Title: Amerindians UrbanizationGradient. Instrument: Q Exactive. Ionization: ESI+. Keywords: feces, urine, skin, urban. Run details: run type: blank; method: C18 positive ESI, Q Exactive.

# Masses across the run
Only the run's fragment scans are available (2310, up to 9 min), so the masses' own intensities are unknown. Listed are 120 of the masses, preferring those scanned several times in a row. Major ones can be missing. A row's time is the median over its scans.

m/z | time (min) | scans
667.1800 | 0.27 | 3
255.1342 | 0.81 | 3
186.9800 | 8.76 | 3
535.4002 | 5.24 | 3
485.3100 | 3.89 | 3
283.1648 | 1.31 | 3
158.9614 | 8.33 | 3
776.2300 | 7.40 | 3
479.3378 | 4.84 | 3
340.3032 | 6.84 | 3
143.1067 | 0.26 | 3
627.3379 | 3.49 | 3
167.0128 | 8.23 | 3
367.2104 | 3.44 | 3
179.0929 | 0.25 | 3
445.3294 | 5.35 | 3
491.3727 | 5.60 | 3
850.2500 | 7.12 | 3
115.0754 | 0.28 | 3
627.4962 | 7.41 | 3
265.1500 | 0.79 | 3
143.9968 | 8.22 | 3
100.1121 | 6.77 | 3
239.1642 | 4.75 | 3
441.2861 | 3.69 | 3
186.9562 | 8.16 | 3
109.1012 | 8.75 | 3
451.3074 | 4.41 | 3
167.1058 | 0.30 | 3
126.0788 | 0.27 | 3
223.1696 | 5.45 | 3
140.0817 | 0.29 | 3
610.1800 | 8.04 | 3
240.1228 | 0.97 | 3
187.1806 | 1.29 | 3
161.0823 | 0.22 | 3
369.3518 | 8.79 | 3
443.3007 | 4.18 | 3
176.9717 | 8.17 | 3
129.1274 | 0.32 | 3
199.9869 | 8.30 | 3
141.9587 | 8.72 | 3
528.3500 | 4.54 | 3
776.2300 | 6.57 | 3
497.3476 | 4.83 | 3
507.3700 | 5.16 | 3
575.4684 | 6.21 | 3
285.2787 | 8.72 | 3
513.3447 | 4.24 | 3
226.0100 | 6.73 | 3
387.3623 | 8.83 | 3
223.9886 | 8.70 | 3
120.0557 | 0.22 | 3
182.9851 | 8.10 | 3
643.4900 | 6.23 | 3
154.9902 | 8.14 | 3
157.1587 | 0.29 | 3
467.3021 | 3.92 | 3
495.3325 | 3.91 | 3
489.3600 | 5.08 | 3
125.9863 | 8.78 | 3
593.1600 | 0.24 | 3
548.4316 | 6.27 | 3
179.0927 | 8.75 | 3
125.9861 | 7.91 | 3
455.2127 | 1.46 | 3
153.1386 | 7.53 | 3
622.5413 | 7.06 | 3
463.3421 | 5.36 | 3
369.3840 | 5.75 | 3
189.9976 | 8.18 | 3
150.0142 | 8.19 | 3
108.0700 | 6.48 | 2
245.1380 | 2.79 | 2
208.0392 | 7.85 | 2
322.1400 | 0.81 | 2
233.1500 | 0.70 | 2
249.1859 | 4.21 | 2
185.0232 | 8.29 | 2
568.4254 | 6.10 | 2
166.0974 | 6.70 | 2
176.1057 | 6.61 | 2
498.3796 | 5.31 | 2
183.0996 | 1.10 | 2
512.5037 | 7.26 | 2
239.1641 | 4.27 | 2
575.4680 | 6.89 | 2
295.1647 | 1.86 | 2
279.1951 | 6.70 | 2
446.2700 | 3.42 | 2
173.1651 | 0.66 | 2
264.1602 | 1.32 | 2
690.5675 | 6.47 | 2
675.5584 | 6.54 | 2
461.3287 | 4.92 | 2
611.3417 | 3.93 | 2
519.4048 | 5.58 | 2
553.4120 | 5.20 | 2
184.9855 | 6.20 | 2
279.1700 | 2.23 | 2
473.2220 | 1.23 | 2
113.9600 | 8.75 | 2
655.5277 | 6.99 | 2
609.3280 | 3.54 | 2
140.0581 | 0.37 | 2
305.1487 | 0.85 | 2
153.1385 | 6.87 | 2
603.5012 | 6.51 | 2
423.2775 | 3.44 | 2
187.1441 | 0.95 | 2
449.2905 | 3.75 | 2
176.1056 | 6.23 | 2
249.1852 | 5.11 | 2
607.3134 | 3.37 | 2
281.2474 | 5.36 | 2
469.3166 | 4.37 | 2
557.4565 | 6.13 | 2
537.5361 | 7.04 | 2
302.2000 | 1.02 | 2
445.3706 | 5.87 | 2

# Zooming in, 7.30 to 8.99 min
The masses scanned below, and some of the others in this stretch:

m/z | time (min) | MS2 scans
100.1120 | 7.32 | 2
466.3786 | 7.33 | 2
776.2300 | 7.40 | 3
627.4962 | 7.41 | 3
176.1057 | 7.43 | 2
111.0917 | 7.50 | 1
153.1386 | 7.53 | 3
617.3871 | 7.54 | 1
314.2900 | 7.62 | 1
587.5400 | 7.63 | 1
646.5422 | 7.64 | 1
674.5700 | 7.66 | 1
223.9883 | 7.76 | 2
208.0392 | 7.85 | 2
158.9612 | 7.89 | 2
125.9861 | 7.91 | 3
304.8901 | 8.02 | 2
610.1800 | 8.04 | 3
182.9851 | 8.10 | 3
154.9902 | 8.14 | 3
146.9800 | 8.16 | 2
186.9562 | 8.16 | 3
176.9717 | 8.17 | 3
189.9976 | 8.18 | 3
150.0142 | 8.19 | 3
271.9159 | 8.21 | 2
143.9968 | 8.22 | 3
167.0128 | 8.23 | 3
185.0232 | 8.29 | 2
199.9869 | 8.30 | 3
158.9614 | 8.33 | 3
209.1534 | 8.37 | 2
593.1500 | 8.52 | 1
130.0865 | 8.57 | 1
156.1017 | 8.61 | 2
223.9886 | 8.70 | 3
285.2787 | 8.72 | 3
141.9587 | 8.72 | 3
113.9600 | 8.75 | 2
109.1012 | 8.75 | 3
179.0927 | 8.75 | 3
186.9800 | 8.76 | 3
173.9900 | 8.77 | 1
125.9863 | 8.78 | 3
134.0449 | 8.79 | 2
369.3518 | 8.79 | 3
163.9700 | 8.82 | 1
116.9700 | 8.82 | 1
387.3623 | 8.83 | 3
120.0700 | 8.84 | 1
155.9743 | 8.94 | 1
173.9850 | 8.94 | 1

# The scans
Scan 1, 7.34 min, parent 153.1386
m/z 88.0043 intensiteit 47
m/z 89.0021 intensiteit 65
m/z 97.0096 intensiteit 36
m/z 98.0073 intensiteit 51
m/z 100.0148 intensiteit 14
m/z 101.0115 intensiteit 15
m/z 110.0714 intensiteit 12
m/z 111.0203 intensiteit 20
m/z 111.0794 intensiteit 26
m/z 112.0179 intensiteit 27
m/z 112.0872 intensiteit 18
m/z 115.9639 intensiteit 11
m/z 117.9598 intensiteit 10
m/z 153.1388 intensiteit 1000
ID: Ion formula probably C9H17N2+. This ion alone may not settle the call.

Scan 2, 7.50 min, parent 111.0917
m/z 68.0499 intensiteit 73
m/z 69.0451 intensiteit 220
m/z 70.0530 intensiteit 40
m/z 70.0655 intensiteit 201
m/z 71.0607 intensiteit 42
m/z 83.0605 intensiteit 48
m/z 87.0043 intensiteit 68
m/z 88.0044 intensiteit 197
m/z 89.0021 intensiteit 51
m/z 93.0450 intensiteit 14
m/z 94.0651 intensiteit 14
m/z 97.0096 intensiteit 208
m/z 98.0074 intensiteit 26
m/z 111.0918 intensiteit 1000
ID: The ion is C6H11N2+. Confidence 1.00.
Fragment ions:
68.0499: C4H6N+ (loss of C2H5N)
69.0451: C3H5N2+ (loss of C3H6)
70.0655: C4H8N+ (loss of C2H3N)
71.0607: C3H7N2+ (loss of C3H4)
83.0605: C4H7N2+ (loss of C2H4)
94.0651: C6H8N+ (loss of NH3)
111.0918: C6H11N2+ (precursor)

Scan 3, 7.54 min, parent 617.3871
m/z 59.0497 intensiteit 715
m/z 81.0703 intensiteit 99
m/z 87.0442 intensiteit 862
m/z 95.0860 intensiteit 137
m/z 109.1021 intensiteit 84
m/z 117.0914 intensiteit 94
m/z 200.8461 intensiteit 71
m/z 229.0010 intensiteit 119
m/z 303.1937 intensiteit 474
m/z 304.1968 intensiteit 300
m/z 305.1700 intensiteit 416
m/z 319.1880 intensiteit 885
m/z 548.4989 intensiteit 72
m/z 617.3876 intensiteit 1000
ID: Low-mass fragments fit 117.0914 C6H13O2+, 109.1021 C8H13+, 95.0860 C7H11+, 87.0442 C4H7O2+, 81.0703 C6H9+, 59.0497 C3H7O+.

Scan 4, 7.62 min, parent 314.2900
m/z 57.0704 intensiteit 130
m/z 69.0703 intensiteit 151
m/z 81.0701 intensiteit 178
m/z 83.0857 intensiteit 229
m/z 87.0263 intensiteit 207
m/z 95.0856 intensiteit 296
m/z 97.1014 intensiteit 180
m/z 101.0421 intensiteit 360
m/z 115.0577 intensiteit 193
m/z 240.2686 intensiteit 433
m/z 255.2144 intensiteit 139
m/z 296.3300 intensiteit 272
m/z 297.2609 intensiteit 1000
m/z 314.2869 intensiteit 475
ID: Low-mass fragments fit 97.1014 C7H13+, 95.0856 C7H11+, 83.0857 C6H11+, 81.0701 C6H9+, 69.0703 C5H9+, 57.0704 C4H9+.

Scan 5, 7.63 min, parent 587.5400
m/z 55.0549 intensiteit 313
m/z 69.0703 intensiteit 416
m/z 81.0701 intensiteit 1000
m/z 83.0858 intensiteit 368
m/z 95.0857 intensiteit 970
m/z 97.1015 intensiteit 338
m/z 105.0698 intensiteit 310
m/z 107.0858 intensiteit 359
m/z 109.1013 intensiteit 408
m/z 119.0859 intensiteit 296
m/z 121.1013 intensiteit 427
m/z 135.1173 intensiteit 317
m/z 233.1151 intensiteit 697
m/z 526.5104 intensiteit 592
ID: Low-mass fragments fit 135.1173 C10H15+, 119.0859 C9H11+, 109.1013 C8H13+, 107.0858 C8H11+, 105.0698 C8H9+, 97.1015 C7H13+, 95.0857 C7H11+, 83.0858 C6H11+, 81.0701 C6H9+, 69.0703 C5H9+, 55.0549 C4H7+.

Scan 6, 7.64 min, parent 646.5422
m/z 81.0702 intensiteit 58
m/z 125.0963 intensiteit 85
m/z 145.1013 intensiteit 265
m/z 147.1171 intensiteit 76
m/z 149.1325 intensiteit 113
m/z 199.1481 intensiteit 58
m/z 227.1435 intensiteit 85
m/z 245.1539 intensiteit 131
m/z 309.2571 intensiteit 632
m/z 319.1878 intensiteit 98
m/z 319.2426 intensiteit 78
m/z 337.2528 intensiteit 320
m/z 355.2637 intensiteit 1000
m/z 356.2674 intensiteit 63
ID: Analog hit: *OC1CCC2(C)C(CCC3C2CC(=O)C2(C)C(C(C)CCC(=O)O)CCC32)C1 with * = one 18:1 acyl chain | [M+NH4]+ | delta -26.0157 | -C2H2. That gives C40H68O5 ([M+NH4]+). Suggests C2H2 fewer.
Fragment ions:
81.0702: C6H9+
125.0963: C8H13O+
145.1013: C11H13+
147.1171: C11H15+
149.1325: C11H17+
199.1481: C15H19+
227.1435: C16H19O+
245.1539: C16H21O2+
309.2571: C23H33+
319.2426: C24H31+
337.2528: C24H33O+
355.2637: C24H35O2+

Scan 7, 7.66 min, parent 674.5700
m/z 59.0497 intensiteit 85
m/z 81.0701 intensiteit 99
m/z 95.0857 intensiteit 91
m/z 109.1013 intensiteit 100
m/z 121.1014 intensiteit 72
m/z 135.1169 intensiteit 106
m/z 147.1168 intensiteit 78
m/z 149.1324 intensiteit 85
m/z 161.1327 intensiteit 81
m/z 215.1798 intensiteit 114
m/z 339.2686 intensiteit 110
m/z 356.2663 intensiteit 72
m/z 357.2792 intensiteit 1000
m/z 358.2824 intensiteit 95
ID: C42H76NO5+; most likely C42H72O5 as [M+NH4]+. No structure assigned. Confidence 0.92. Likely class: Steroids and steroid derivatives.
Ranked candidates for C42H72O5 [M+NH4]+:
CCCCCCCCC=CCCCCCCCC(=O)OC1CC2CC(O)CCC2(C)C2CCC3(C)C(C(C)CCC(=O)O)CCC3C12: 0.13
CCCCCCCCC=CCCCCCCCC(=O)OC1CCC2(C)C(C1)CC(O)C1C2CCC2(C)C(C(C)CCC(=O)O)CCC12 (in silico): 0.06
not listed: 0.81
Fragment ions:
59.0497: C3H7O+
81.0701: C6H9+
95.0857: C7H11+
109.1013: C8H13+
135.1169: C10H15+
147.1168: C11H15+
149.1324: C11H17+
161.1327: C12H17+
215.1798: C16H23+
339.2686: C24H35O+
357.2792: C24H37O2+

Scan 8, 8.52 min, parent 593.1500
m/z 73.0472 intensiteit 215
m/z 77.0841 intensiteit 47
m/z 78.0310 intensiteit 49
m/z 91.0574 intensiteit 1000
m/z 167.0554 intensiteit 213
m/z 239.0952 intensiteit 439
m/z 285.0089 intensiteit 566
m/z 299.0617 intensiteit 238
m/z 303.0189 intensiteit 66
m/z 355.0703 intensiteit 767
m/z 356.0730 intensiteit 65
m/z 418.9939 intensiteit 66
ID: Likely siloxane background ion. Confidence 0.95.

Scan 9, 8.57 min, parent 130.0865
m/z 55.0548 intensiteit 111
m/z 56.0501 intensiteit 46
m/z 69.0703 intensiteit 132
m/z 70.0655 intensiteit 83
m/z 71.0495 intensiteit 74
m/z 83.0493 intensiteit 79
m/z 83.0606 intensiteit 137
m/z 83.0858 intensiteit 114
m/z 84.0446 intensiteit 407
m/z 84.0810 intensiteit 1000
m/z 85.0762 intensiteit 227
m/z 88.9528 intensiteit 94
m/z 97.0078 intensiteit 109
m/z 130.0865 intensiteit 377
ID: C6H12NO2+; most likely C6H11NO2 as [M+H]+. No structure assigned. Confidence 0.95.
Ranked candidates for C6H11NO2 [M+H]+:
cycloleucine, NC1(C(=O)O)CCCC1: 0.08
Pipecolic acid, O=C(O)C1CCCCN1: 0.04
not listed: 0.88
Fragment ions:
55.0548: C4H7+ (loss of C2H5NO2)
56.0501: C3H6N+ (loss of C3H6O2)
69.0703: C5H9+ (loss of CH3NO2)
70.0655: C4H8N+ (loss of C2H4O2)
71.0495: C4H7O+ (loss of C2H5NO)
83.0493: C5H7O+ (loss of CH5NO)
84.0446: C4H6NO+ (loss of C2H6O)
84.0810: C5H10N+ (loss of CH2O2)
130.0865: C6H12NO2+ (precursor)

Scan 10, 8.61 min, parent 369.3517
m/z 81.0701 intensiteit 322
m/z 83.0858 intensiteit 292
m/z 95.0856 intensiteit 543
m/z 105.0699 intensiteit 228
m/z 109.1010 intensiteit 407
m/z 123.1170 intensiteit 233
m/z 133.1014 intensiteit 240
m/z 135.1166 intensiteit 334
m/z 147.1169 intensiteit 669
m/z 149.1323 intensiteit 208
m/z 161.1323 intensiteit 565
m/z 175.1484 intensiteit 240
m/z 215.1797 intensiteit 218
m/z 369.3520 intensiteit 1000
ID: The ion is C27H45+. Confidence 1.00. Likely class: Steroids and steroid derivatives.
Fragment ions:
81.0701: C6H9+
83.0858: C6H11+
95.0856: C7H11+
105.0699: C8H9+
109.1010: C8H13+
123.1170: C9H15+
135.1166: C10H15+
147.1169: C11H15+
149.1323: C11H17+
161.1323: C12H17+
175.1484: C13H19+
215.1797: C16H23+
369.3520: C27H45+ (precursor)

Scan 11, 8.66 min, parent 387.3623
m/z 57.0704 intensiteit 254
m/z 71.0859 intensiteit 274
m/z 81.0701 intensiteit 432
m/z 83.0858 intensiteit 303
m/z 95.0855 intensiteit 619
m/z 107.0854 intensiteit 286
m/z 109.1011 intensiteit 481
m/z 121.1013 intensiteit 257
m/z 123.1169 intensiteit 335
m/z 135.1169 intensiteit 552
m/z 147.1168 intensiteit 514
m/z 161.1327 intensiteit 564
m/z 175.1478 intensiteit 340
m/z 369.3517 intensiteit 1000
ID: C27H47O+; most likely C27H46O as [M+H]+. No structure assigned. Confidence 0.96. Likely class: Steroids and steroid derivatives.
Ranked candidates for C27H46O [M+H]+:
Cholestan-3-One, CC(C)CCCC(C)C1CCC2C3CCC4CC(=O)CCC4(C)C3CCC12C: 0.15
CC(C)CCCC(C)C1CCC2C3CCC4CC(O)CCC45CC35CCC12C: 0.05
not listed: 0.80
Fragment ions:
57.0704: C4H9+
71.0859: C5H11+
81.0701: C6H9+
83.0858: C6H11+
95.0855: C7H11+
107.0854: C8H11+
109.1011: C8H13+
123.1169: C9H15+
135.1169: C10H15+
147.1168: C11H15+
161.1327: C12H17+
175.1478: C13H19+
369.3517: C27H45+ (loss of H2O)

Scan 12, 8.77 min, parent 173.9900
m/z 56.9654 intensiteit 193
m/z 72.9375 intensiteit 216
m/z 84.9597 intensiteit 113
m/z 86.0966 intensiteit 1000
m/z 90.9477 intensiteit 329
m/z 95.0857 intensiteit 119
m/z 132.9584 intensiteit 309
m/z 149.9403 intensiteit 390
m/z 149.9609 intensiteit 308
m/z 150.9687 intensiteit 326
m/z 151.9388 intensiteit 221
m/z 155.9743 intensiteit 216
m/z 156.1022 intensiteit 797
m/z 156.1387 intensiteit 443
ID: Not annotated.

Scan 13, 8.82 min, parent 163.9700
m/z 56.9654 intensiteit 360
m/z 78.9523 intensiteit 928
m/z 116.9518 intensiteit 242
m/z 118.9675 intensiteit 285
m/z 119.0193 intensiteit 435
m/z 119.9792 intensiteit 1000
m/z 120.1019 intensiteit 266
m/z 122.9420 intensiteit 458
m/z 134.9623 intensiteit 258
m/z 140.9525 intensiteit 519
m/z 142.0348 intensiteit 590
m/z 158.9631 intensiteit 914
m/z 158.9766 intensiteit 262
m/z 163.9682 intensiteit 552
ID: Neutral losses: CO2 to 119.9792.

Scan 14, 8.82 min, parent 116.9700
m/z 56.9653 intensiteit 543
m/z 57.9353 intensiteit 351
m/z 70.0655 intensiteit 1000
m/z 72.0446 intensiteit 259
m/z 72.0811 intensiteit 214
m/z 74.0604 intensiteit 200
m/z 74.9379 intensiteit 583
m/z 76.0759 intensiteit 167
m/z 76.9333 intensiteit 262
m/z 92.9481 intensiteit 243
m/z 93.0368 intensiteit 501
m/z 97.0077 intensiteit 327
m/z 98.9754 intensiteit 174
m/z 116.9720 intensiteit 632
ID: No confident match or formula.

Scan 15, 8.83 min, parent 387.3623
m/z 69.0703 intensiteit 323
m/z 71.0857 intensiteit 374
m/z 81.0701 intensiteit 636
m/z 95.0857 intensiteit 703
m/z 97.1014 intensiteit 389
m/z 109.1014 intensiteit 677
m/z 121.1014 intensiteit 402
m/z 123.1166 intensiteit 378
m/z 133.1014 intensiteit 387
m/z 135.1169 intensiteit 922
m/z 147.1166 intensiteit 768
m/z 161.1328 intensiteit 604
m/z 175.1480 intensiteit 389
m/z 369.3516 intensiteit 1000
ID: C27H47O+; most likely C27H46O as [M+H]+. No structure assigned. Confidence 0.96. Likely class: Steroids and steroid derivatives.
Ranked candidates for C27H46O [M+H]+:
Cholestan-3-One, CC(C)CCCC(C)C1CCC2C3CCC4CC(=O)CCC4(C)C3CCC12C: 0.15
CC(C)CCCC(C)C1CCC2C3CCC4CC(O)CCC45CC35CCC12C: 0.05
not listed: 0.80
Fragment ions:
69.0703: C5H9+
71.0857: C5H11+
81.0701: C6H9+
95.0857: C7H11+
97.1014: C7H13+
109.1014: C8H13+
123.1166: C9H15+
135.1169: C10H15+
147.1166: C11H15+
161.1328: C12H17+
175.1480: C13H19+
369.3516: C27H45+ (loss of H2O)

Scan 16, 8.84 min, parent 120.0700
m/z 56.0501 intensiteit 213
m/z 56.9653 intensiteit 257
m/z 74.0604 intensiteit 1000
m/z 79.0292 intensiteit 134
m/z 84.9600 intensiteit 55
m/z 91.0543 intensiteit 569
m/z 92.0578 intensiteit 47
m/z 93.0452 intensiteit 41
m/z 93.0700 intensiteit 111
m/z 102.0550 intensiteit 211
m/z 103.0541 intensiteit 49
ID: Low-mass fragments fit 91.0543 C7H7+, 79.0292 C4H3N2+. Often a marker: 91.0543 (benzyl or tropylium); isomers are possible.

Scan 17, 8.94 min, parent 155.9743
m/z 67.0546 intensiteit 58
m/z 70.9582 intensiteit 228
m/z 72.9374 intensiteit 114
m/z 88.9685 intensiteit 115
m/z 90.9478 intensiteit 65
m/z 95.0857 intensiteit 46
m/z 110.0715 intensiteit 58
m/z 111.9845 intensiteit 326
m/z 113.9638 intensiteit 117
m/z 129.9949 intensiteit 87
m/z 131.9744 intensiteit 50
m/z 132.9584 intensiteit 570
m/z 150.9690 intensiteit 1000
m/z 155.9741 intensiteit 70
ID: Likely inorganic or metal-containing ion. Confidence 0.80.

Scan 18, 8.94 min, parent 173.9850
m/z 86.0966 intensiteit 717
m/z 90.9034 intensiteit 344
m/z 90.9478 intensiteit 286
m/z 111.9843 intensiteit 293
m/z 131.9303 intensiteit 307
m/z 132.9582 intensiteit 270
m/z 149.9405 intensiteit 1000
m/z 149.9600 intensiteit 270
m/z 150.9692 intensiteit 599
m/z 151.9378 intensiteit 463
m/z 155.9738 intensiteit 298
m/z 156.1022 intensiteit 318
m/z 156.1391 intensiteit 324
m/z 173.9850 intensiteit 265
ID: Neutral losses: H2O to 155.9738.

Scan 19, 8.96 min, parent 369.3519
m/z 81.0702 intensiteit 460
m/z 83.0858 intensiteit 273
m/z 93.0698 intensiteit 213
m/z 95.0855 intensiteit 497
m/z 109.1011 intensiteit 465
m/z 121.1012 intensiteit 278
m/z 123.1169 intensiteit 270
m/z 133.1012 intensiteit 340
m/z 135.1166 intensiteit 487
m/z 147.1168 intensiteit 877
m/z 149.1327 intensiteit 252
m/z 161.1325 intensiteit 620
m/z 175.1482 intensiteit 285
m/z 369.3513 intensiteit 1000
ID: This mass peaks at the same time as that of scan 11, and the two masses fit one molecule, C27H46O, as [M+H]+ there and [M+H-H2O]+ here. The ion is then C27H45+.
Fragment ions:
81.0702: C6H9+
83.0858: C6H11+
93.0698: C7H9+
95.0855: C7H11+
109.1011: C8H13+
123.1169: C9H15+
135.1166: C10H15+
147.1168: C11H15+
149.1327: C11H17+
161.1325: C12H17+
175.1482: C13H19+
369.3513: C27H45+ (precursor)

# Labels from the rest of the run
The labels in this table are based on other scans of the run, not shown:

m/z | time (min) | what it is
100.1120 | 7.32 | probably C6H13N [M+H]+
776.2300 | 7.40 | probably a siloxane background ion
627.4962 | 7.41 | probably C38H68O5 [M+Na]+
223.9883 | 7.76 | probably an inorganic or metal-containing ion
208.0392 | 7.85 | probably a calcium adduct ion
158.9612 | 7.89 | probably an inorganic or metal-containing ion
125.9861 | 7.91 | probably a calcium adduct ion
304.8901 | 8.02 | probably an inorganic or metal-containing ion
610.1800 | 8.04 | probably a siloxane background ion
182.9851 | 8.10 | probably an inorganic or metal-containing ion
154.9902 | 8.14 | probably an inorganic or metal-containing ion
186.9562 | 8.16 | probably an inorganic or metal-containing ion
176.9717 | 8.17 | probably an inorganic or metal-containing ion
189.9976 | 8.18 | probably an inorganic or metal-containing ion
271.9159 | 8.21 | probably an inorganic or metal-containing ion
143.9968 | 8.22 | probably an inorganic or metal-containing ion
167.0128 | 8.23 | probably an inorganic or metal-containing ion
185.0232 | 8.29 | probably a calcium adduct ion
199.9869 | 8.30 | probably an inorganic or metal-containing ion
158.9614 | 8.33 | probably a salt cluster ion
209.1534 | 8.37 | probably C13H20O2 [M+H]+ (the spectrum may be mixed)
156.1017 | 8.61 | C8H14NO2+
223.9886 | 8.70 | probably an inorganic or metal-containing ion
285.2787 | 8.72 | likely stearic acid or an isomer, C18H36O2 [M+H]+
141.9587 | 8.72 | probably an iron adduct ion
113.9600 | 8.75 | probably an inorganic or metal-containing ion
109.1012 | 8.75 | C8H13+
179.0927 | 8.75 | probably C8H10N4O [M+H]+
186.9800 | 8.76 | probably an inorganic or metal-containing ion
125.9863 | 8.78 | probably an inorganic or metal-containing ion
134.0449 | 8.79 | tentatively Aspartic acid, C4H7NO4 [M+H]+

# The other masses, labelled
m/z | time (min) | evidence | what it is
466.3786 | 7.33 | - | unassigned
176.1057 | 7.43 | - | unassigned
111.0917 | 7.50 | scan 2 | C6H11N2+
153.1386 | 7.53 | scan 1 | tentatively C9H17N2+
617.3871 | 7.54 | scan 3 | unassigned
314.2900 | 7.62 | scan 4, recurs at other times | unassigned (perhaps background, or a peak's tail)
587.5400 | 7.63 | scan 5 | unassigned
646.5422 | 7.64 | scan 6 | probably C40H68O5 [M+NH4]+
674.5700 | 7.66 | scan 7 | probably C42H72O5 [M+NH4]+
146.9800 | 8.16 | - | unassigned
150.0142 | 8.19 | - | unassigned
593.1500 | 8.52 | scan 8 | probably a siloxane background ion
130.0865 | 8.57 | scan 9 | probably C6H11NO2 [M+H]+
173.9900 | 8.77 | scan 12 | unassigned
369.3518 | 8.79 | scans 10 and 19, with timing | probably [M+H-H2O]+ of the molecule that gives 387.3623 (C27H46O)
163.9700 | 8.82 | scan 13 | unassigned
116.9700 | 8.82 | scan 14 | unassigned
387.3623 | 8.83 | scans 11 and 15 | probably C27H46O [M+H]+
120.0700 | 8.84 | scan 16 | unassigned
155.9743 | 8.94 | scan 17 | probably an inorganic or metal-containing ion
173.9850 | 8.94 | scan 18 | unassigned

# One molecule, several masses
- At 8.83 min, 2 masses probably come from one molecule, C27H46O: 387.3623 [M+H]+ and 369.3518 [M+H-H2O]+.